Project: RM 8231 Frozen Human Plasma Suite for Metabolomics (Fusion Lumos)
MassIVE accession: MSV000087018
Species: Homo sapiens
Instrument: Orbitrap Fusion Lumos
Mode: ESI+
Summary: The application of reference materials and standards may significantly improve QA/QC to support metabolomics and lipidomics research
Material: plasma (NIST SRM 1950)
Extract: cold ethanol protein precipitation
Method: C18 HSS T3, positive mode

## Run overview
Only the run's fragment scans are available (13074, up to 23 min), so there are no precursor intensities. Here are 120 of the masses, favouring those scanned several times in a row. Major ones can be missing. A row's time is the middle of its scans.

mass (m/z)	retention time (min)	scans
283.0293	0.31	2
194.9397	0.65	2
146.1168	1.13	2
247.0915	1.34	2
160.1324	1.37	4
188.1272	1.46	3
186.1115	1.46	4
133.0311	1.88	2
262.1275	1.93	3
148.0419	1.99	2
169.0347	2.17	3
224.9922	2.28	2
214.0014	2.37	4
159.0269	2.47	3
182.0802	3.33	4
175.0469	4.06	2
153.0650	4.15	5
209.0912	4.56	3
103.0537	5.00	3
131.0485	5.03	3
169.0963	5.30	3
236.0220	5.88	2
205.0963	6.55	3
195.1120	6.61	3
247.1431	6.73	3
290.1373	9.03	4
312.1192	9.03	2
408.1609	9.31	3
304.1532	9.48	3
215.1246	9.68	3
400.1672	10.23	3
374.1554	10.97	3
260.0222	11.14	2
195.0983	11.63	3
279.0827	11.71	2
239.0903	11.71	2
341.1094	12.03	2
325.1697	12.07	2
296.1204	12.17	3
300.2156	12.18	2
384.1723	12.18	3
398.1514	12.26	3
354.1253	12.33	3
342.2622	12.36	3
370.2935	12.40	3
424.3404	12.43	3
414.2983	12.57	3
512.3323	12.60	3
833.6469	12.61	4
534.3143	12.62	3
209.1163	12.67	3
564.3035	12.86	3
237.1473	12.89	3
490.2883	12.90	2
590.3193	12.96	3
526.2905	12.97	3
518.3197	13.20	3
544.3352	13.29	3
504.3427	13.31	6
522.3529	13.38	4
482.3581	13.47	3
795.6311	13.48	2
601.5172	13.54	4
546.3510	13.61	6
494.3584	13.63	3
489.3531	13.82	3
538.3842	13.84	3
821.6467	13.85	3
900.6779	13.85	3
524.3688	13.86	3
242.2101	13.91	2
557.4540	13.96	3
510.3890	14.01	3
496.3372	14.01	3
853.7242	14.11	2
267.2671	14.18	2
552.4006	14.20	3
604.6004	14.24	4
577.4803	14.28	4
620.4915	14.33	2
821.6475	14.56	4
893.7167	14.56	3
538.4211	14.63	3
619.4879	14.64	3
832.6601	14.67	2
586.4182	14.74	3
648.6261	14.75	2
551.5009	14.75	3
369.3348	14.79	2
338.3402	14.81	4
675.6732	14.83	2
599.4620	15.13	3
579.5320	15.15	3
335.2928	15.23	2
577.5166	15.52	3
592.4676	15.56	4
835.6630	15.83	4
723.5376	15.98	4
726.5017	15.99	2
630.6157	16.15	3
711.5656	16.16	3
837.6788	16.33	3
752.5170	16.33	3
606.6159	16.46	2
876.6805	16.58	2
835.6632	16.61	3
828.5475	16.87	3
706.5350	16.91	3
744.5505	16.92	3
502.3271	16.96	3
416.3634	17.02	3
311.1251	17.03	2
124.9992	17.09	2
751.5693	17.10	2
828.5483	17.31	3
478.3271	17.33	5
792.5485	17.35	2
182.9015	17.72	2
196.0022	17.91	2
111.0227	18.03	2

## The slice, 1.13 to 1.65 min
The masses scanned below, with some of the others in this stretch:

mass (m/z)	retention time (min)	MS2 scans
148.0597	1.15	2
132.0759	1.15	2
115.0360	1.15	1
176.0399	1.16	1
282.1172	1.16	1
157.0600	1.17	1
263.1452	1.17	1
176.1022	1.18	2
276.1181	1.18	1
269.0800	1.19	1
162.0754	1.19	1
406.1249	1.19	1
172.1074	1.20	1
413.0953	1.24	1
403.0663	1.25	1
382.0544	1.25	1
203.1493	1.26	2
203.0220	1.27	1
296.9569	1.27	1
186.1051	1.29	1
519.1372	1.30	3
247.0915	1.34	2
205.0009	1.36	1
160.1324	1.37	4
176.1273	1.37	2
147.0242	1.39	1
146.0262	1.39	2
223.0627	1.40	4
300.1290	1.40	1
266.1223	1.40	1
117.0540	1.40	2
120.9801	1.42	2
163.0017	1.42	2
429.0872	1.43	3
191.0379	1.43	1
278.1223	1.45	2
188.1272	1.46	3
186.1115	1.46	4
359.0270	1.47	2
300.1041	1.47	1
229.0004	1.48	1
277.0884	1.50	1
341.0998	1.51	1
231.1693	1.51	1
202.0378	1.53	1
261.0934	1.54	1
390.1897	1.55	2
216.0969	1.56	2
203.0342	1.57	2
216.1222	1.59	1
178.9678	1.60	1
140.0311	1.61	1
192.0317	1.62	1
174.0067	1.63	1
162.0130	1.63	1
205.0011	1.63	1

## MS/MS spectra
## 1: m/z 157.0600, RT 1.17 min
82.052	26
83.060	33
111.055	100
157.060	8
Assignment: The ion is C6H9N2O3+. Confidence 1.00.
Assigned peaks: 157.060 = C6H9N2O3+ (precursor); 111.055 = C5H7N2O+ (CH2O2 lost); 83.060 = C4H7N2+ (C2H2O3 lost)

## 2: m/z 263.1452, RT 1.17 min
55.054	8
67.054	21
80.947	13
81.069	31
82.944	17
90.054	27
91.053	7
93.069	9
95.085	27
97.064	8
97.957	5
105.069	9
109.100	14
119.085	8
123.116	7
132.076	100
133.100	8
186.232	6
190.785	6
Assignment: The ion is C8H19N6O4+. Confidence 0.94.
Assigned peaks: 132.076 = C4H10N3O2+ (C4H9N3O2 lost); 90.054 = C3H8NO2+ (C5H11N5O2 lost); 55.054 = C4H7+

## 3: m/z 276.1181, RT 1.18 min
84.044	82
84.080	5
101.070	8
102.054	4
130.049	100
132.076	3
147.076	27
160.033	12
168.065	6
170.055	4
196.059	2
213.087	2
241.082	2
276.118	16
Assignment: The ion is C10H18N3O6+. Confidence 1.00.
Assigned peaks: 276.118 = C10H18N3O6+ (precursor); 168.065 = C8H10NO3+ (C2H8N2O3 lost); 160.033 = C4H6N3O4+ (C6H12O2 lost); 147.076 = C5H11N2O3+ (C5H7NO3 lost); 130.049 = C5H8NO3+ (C5H10N2O3 lost); 102.054 = C4H8NO2+ (C6H10N2O4 lost); 101.070 = C4H9N2O+ (C6H9NO5 lost); 84.080 = C5H10N+ (C5H8N2O6 lost); 84.044 = C4H6NO+ (C6H12N2O5 lost)

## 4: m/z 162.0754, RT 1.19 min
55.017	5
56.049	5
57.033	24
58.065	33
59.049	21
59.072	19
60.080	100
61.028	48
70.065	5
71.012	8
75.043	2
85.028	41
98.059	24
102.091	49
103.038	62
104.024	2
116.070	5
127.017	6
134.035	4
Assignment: The ion is C6H12NO4+. Confidence 1.00.
Assigned peaks: 116.070 = C5H10NO2+ (CH2O2 lost); 103.038 = C4H7O3+ (C2H5NO lost); 98.059 = C5H8NO+ (CH2O2 + H2O lost); 85.028 = C4H5O2+ (C2H7NO2 lost); 71.012 = C3H3O2+ (C3H9NO2 lost); 70.065 = C4H8N+ (C2H4O4 lost); 61.028 = C2H5O2+ (C4H7NO2 lost); 60.080 = C3H10N+ (C3H2O4 lost); 59.049 = C3H7O+ (C3H5NO3 lost); 58.065 = C3H8N+ (C3H4O4 lost); 57.033 = C3H5O+ (C3H7NO3 lost); 56.049 = C3H6N+ (C3H6O4 lost); 55.017 = C3H3O+ (C3H9NO3 lost)

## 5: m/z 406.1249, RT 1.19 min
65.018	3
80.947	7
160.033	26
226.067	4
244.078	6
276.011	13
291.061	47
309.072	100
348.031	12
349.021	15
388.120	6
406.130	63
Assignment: Tentative formulas, best first: C21H21NNaO6+ 0.21.

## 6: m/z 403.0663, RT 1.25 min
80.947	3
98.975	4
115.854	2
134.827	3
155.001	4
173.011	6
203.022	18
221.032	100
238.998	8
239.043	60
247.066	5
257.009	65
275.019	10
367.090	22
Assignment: Losses from the precursor: C6H10O4 to 257.009.

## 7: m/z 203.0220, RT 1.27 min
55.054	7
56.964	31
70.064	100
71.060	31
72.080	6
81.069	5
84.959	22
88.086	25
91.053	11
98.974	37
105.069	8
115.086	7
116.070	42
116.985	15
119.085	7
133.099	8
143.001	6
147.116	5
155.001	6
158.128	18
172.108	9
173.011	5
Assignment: Losses from the precursor: C6H10O4 to 56.964. Fragments with one fitting formula: 71.060 C3H7N2+, 70.064 C4H8N+, 55.054 C4H7+.

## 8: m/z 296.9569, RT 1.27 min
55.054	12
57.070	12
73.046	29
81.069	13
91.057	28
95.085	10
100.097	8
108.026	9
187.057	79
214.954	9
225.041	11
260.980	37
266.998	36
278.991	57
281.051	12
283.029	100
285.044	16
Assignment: Losses from the precursor: HCl to 260.980. Fragments with one fitting formula: 95.085 C7H11+, 81.069 C6H9+, 57.070 C4H9+, 55.054 C4H7+.

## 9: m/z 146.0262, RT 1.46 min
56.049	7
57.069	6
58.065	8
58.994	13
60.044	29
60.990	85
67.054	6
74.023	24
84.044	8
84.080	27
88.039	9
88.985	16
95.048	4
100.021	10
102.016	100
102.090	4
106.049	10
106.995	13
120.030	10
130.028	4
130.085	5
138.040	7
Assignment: The ion is C5H8NO2S+. This scan alone may not settle the call. Much of the strong signal is not assigned to this ion.

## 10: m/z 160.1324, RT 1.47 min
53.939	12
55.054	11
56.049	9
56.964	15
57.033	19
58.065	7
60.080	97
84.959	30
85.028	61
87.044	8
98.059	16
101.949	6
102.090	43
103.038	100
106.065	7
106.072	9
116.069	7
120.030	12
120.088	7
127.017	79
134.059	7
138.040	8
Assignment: The ion is C8H18NO2+. Much of the strong signal is not assigned to this ion.

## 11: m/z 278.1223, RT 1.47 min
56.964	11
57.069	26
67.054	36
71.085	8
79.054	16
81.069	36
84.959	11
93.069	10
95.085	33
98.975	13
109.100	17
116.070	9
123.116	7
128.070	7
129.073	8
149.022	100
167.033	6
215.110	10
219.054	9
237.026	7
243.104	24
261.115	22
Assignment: The ion is C11H20NO7+. Confidence 0.98. Class: Carboxylic acids and derivatives. This scan alone may not settle the call.
Assigned peaks: 167.033 = C8H7O4+; 149.022 = C8H5O3+; 128.070 = C6H10NO2+ (C5H10O5 lost); 123.116 = C9H15+ (C2H5NO7 lost); 116.070 = C5H10NO2+ (C6H10O5 lost); 109.100 = C8H13+ (C3H7NO7 lost); 95.085 = C7H11+ (C4H9NO7 lost); 93.069 = C7H9+ (C4H11NO7 lost); 81.069 = C6H9+ (C5H11NO7 lost); 79.054 = C6H7+ (C5H13NO7 lost); 71.085 = C5H11+; 67.054 = C5H7+; 57.069 = C4H9+

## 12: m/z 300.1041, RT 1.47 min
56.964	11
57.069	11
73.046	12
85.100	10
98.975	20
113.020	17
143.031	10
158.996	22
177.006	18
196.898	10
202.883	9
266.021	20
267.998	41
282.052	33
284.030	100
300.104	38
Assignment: The ion is C11H19NNaO7+. This ion alone may not settle the call.

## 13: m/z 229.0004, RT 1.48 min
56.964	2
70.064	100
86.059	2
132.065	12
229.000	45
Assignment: No annotation.

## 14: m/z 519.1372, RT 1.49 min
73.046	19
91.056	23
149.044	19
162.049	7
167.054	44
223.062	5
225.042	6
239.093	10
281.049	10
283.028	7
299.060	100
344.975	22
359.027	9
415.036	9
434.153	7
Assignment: Reads as siloxane background ion. Confidence 0.95.

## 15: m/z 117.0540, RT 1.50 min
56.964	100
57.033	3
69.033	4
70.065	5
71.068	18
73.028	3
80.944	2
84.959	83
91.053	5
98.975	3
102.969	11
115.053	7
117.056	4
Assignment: Tentative composition C5H9O3+. Possibly formed in the source. Much of the strong signal is not assigned to this ion.

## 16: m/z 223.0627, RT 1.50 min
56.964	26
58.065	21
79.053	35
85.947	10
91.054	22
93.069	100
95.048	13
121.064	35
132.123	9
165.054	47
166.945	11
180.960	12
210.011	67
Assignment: Fragments with one fitting formula: 121.064 C8H9O+, 95.048 C6H7O+, 93.069 C7H9+, 91.054 C7H7+, 79.053 C6H7+, 58.065 C3H8N+.

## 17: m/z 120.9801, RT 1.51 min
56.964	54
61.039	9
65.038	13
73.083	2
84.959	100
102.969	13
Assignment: Probably not a sample metabolite as such: calcium adduct ion, CaCH5O4+. Confidence 0.56.

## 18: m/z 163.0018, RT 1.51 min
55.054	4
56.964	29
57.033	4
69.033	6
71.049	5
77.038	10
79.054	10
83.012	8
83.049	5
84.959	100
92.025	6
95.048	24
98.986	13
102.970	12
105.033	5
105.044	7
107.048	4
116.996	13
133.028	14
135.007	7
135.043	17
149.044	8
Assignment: Probably not a sample metabolite as such: calcium adduct ion, CaC2H7N2O4+. Confidence 0.62.

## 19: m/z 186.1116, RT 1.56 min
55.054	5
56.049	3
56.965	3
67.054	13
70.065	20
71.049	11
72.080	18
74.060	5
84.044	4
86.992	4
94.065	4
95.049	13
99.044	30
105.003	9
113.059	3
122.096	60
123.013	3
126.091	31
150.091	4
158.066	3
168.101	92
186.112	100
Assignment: Likely formula C9H15NO3 ([M+H]+, ion C9H16NO3+). Confidence 0.86.
Assigned peaks: 186.112 = C9H16NO3+ (precursor); 168.101 = C9H14NO2+ (H2O lost); 126.091 = C7H12NO+ (C2H4O2 lost); 122.096 = C8H12N+ (CH2O2 + H2O lost); 99.044 = C5H7O2+ (C4H9NO lost); 95.049 = C6H7O+ (C3H9NO2 lost); 94.065 = C6H8N+ (C3H8O3 lost); 84.044 = C4H6NO+ (C5H10O2 lost); 74.060 = C3H8NO+ (C6H8O2 lost); 72.080 = C4H10N+ (C5H6O3 lost); 71.049 = C4H7O+ (C5H9NO2 lost); 70.065 = C4H8N+ (C5H8O3 lost); 67.054 = C5H7+ (C4H9NO3 lost); 55.054 = C4H7+ (C5H9NO3 lost)

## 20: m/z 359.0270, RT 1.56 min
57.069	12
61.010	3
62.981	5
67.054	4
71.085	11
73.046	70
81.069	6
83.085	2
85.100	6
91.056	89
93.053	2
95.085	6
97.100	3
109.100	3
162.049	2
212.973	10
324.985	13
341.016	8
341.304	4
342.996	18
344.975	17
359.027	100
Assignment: Fragments with one fitting formula: 95.085 C7H11+, 85.100 C6H13+, 81.069 C6H9+, 71.085 C5H11+, 57.069 C4H9+.

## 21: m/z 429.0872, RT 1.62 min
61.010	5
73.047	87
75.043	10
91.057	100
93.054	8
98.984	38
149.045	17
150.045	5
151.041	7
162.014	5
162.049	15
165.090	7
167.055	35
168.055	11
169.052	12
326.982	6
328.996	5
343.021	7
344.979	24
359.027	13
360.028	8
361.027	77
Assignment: Reads as siloxane background ion. This scan alone may not settle the call. Confidence 0.93.

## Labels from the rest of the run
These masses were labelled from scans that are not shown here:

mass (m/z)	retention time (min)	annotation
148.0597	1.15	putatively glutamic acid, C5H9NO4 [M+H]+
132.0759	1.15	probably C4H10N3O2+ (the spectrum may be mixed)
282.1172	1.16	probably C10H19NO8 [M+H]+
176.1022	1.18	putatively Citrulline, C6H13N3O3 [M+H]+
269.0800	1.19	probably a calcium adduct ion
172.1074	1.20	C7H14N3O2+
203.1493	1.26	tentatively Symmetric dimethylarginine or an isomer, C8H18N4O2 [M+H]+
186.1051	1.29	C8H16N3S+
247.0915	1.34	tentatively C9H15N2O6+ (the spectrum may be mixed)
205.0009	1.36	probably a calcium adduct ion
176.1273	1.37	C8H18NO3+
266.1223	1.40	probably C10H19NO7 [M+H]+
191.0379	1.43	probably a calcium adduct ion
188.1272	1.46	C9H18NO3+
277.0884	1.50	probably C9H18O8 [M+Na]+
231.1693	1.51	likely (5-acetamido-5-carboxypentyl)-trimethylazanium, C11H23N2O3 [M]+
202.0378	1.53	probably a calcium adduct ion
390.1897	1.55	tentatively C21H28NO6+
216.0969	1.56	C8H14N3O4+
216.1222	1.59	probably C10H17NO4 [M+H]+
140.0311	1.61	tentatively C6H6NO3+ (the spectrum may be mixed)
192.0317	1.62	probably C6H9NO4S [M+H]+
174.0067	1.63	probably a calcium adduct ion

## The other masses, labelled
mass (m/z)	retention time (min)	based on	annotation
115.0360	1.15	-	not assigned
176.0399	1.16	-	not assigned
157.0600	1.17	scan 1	C6H9N2O3+
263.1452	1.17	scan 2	C8H19N6O4+
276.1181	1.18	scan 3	C10H18N3O6+
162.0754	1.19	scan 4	C6H12NO4+
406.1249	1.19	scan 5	not assigned
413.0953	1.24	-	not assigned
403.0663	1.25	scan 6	not assigned
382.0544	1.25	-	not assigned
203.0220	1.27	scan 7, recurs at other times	not assigned (perhaps background, or a peak's tail)
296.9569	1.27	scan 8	not assigned
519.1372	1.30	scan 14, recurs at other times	probably a siloxane background ion (perhaps background, or a peak's tail)
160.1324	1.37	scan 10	probably C8H18NO2+ (the spectrum may be mixed)
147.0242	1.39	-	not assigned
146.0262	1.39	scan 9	probably C5H8NO2S+ (the spectrum may be mixed)
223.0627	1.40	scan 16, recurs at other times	not assigned (perhaps background, or a peak's tail)
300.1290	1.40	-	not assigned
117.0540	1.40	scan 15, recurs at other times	tentatively C5H9O3+ (the spectrum may be mixed) (perhaps background, or a peak's tail)
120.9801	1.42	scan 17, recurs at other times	probably a calcium adduct ion (perhaps background, or a peak's tail)
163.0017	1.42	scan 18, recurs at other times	probably a calcium adduct ion (perhaps background, or a peak's tail)
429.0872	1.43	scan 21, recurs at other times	probably a siloxane background ion (perhaps background, or a peak's tail)
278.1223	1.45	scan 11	probably C11H20NO7+
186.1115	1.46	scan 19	probably C9H15NO3 [M+H]+
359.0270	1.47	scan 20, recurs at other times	not assigned (perhaps background, or a peak's tail)
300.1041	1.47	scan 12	probably C11H19NNaO7+
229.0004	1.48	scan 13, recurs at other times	not assigned (perhaps background, or a peak's tail)
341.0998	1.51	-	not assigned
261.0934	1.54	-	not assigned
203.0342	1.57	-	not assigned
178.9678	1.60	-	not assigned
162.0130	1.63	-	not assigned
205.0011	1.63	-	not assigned